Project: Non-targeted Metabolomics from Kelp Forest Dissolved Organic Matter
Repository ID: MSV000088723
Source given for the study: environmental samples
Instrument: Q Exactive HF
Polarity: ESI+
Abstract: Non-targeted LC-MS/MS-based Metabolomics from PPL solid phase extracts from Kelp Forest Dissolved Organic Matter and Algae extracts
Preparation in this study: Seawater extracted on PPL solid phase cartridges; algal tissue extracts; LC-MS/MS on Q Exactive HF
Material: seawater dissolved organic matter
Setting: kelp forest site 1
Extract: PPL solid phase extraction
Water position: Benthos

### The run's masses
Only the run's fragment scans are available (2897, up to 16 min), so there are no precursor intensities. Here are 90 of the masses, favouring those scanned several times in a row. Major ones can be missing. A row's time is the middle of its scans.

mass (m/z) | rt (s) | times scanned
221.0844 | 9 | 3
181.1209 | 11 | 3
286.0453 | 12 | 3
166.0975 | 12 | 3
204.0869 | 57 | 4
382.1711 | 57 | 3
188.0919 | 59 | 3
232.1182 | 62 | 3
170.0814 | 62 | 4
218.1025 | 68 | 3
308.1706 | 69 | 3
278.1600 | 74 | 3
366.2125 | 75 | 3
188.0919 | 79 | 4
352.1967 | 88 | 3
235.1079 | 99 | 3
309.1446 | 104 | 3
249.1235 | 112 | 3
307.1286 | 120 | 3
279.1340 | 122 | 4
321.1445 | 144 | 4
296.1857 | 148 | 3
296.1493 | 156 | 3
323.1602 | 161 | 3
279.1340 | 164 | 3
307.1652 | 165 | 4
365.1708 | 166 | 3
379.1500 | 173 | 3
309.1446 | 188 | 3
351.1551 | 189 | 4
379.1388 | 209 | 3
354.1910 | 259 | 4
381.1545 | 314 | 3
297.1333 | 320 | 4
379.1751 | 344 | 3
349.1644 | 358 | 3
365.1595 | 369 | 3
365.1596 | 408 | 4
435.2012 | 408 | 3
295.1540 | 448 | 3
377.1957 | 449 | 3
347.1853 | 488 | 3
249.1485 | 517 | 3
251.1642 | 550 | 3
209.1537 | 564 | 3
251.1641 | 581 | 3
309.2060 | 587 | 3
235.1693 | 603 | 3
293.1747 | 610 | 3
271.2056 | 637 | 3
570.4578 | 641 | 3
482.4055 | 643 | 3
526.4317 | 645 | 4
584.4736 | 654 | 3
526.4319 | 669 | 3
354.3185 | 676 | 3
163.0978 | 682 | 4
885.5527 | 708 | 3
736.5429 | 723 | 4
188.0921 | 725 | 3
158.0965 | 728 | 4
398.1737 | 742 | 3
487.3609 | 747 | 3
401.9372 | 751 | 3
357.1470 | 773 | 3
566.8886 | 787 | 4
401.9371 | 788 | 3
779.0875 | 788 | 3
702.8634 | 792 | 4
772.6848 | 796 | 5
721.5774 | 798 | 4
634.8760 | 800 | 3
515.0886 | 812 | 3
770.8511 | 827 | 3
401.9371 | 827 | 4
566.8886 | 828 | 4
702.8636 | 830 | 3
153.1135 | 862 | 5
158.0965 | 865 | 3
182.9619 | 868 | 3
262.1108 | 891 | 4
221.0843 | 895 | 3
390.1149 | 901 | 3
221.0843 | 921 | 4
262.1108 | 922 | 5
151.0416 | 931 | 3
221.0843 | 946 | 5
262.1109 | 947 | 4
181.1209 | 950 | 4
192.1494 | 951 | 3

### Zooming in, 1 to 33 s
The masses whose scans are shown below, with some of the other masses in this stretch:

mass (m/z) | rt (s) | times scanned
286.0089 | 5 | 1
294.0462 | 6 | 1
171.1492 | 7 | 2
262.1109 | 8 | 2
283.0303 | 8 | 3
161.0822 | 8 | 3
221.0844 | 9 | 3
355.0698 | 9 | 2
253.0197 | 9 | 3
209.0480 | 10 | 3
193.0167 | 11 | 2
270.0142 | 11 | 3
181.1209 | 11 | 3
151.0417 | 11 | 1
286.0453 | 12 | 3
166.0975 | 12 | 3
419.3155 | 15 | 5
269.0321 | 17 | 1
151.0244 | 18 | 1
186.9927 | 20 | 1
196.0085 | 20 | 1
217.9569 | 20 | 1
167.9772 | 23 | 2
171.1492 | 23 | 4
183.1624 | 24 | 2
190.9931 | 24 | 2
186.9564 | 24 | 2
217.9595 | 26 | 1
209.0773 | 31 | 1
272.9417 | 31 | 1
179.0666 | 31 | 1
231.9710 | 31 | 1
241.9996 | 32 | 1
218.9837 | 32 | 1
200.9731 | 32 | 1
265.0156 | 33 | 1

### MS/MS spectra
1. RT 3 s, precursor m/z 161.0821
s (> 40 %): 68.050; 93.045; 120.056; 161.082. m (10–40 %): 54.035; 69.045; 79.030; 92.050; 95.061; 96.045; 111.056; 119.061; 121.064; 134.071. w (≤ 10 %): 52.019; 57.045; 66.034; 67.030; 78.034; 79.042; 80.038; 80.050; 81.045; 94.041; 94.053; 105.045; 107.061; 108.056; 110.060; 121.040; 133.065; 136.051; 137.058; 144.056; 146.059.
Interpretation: The ion is C8H9N4+. Estimated probability 1.00.
Fragment ions: 54.035 = C3H4N+ (C5H5N3 lost); 66.034 = C4H4N+ (C4H5N3 lost); 67.030 = C3H3N2+ (C5H6N2 lost); 68.050 = C4H6N+ (C4H3N3 lost); 69.045 = C3H5N2+ (C5H4N2 lost); 78.034 = C5H4N+ (C3H5N3 lost); 79.030 = C4H3N2+ (C4H6N2 lost); 80.050 = C5H6N+ (C3H3N3 lost); 92.050 = C6H6N+ (C2H3N3 lost); 93.045 = C5H5N2+ (C3H4N2 lost); 94.041 = C4H4N3+ (C4H5N lost); 95.061 = C5H7N2+ (C3H2N2 lost); 105.045 = C6H5N2+ (C2H4N2 lost); 107.061 = C6H7N2+ (C2H2N2 lost); 108.056 = C5H6N3+ (C3H3N lost); 119.061 = C7H7N2+ (CH2N2 lost); 120.056 = C6H6N3+ (C2H3N lost); 121.064 = C6H7N3+•; 134.071 = C7H8N3+ (HCN lost); 161.082 = precursor

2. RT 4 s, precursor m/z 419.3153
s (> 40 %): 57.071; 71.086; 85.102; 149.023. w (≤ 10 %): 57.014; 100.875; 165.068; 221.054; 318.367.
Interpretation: Ion C26H43O4+, likely [M+H]+ of C26H42O4; structure open. Estimated probability 0.98. Class: Benzene and substituted derivatives.
Fragment ions: 57.071 = C4H9+; 71.086 = C5H11+; 85.102 = C6H13+; 149.023 = C8H5O3+

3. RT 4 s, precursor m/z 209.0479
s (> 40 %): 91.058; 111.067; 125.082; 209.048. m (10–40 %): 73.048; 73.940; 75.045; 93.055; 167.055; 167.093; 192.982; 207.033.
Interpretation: Reads as metal adduct ion. A better scan would help confirm this. Estimated probability 0.95.

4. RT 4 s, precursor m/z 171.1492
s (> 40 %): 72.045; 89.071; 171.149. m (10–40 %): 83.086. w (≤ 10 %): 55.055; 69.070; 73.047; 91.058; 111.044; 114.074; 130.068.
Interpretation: Ion C9H19N2O+, likely [M+H]+ of C9H18N2O; structure open. Estimated probability 0.89.
Chance of each structure for C9H18N2O [M+H]+: 3-Cyclohexyl-1,1-dimethylurea, CN(C)C(=O)NC1CCCCC1: 14%; something else: 86%
Fragment ions: 55.055 = C4H7+ (C5H12N2O lost); 72.045 = C3H6NO+ (C6H13N lost); 83.086 = C6H11+ (C3H8N2O lost); 89.071 = C3H9N2O+ (C6H10 lost); 171.149 = precursor

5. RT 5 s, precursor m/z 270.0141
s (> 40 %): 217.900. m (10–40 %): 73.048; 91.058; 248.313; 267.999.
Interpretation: Reads as siloxane background ion. A better scan would help confirm this. Estimated probability 0.93.

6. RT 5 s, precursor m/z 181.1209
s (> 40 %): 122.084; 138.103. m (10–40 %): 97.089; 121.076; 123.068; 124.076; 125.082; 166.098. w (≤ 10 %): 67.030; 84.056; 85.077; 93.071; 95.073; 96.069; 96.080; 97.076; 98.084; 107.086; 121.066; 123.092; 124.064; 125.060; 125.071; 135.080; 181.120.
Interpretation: By mass alone: 166.098 C8H12N3O+, 138.103 C7H12N3+, 124.076 C7H10NO+, 123.092 C7H11N2+, 121.076 C7H9N2+, 84.056 C3H6N3+. No formula scored well. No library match.

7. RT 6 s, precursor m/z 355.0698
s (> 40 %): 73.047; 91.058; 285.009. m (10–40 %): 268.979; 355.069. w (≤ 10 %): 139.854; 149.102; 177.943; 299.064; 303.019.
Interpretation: Reads as siloxane background ion. Estimated probability 0.95.

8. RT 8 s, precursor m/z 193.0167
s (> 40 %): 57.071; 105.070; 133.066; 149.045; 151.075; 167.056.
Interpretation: Reads as siloxane background ion. Estimated probability 0.95.

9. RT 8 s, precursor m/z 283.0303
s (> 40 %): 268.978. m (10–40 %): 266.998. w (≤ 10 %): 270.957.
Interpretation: Reads as inorganic or metal-containing ion. Estimated probability 0.80.

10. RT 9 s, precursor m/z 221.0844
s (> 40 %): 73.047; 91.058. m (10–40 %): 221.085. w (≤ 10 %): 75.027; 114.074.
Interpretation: Reads as metal adduct ion. Estimated probability 0.97.

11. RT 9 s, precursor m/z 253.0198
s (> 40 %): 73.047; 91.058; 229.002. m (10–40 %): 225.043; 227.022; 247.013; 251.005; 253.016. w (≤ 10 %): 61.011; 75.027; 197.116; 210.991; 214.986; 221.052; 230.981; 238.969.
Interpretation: Probably not a sample metabolite as such: iron adduct ion, FeC7H17O4S+. Estimated probability 0.92.

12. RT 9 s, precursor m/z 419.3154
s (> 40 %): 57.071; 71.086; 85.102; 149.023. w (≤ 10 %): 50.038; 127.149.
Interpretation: Ion C26H43O4+, likely [M+H]+ of C26H42O4; structure open. Estimated probability 0.98. Class: Benzene and substituted derivatives.
Fragment ions: 57.071 = C4H9+; 71.086 = C5H11+; 85.102 = C6H13+; 149.023 = C8H5O3+

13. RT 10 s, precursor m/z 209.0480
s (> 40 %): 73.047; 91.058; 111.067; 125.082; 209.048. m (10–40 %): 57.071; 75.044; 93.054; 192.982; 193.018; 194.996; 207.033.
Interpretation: Reads as metal adduct ion. Estimated probability 0.97.

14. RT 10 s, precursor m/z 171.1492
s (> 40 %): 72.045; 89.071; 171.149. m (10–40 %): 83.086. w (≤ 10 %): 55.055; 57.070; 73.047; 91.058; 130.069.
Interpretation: Ion C9H19N2O+, likely [M+H]+ of C9H18N2O; structure open. Estimated probability 0.90.
Chance of each structure for C9H18N2O [M+H]+: 3-Cyclohexyl-1,1-dimethylurea, CN(C)C(=O)NC1CCCCC1: 14%; something else: 86%
Fragment ions: 55.055 = C4H7+ (C5H12N2O lost); 72.045 = C3H6NO+ (C6H13N lost); 83.086 = C6H11+ (C3H8N2O lost); 89.071 = C3H9N2O+ (C6H10 lost); 171.149 = precursor

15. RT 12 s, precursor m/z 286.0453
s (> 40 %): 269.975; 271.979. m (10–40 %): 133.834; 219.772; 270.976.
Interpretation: Reads as inorganic or metal-containing ion. Estimated probability 0.65.

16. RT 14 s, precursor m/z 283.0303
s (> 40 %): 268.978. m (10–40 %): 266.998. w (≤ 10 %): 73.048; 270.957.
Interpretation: Reads as inorganic or metal-containing ion. Estimated probability 0.80.

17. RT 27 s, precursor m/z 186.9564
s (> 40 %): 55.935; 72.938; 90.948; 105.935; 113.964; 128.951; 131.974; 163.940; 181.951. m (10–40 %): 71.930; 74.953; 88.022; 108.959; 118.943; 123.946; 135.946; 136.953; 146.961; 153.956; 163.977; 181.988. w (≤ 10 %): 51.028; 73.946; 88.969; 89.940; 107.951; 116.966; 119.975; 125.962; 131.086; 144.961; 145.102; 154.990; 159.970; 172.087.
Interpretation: Reads as inorganic or metal-containing ion. Estimated probability 0.80.

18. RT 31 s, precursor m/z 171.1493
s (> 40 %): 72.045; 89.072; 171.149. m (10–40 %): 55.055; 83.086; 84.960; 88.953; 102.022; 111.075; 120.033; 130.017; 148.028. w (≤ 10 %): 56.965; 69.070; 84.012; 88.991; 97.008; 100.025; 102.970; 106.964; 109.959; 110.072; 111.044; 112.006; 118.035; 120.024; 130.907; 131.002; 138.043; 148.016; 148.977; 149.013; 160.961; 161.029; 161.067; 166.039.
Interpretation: Ion C9H19N2O+, likely [M+H]+ of C9H18N2O; structure open. Estimated probability 0.98.
Chance of each structure for C9H18N2O [M+H]+: 3-Cyclohexyl-1,1-dimethylurea, CN(C)C(=O)NC1CCCCC1: 10%; something else: 90%
Fragment ions: 55.055 = C4H7+ (C5H12N2O lost); 72.045 = C3H6NO+ (C6H13N lost); 83.086 = C6H11+ (C3H8N2O lost); 89.072 = C3H9N2O+ (C6H10 lost); 171.149 = precursor

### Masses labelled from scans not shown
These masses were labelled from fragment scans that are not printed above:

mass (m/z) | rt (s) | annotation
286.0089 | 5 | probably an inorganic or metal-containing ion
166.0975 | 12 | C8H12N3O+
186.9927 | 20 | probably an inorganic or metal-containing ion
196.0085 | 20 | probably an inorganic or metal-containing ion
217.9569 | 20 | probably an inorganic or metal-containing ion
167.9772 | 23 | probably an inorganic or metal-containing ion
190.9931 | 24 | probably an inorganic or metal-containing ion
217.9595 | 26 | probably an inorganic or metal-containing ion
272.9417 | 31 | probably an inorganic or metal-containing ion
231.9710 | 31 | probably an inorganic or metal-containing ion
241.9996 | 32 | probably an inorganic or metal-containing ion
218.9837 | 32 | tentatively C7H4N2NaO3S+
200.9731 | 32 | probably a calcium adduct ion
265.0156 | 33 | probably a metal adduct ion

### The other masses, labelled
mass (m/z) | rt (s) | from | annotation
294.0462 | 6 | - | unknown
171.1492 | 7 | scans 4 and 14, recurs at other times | probably C9H18N2O [M+H]+ (perhaps background, or a peak's tail)
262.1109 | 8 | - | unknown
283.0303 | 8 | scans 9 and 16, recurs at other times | probably an inorganic or metal-containing ion (perhaps background, or a peak's tail)
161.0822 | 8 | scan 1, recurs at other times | C8H9N4+ (perhaps background, or a peak's tail)
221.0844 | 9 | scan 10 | probably a metal adduct ion
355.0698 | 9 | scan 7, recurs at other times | probably a siloxane background ion (perhaps background, or a peak's tail)
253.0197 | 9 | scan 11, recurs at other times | probably an iron adduct ion (perhaps background, or a peak's tail)
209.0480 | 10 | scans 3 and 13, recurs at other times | probably a metal adduct ion (perhaps background, or a peak's tail)
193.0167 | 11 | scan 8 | probably a siloxane background ion
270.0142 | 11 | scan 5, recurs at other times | probably a siloxane background ion (perhaps background, or a peak's tail)
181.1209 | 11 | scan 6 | unknown
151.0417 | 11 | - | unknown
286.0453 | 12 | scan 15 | probably an inorganic or metal-containing ion
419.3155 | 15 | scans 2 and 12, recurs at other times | probably C26H42O4 [M+H]+ (perhaps background, or a peak's tail)
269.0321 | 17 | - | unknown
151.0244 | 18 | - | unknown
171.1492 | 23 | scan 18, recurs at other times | probably C9H18N2O [M+H]+ (perhaps background, or a peak's tail)
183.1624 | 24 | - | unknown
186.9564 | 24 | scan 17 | probably an inorganic or metal-containing ion
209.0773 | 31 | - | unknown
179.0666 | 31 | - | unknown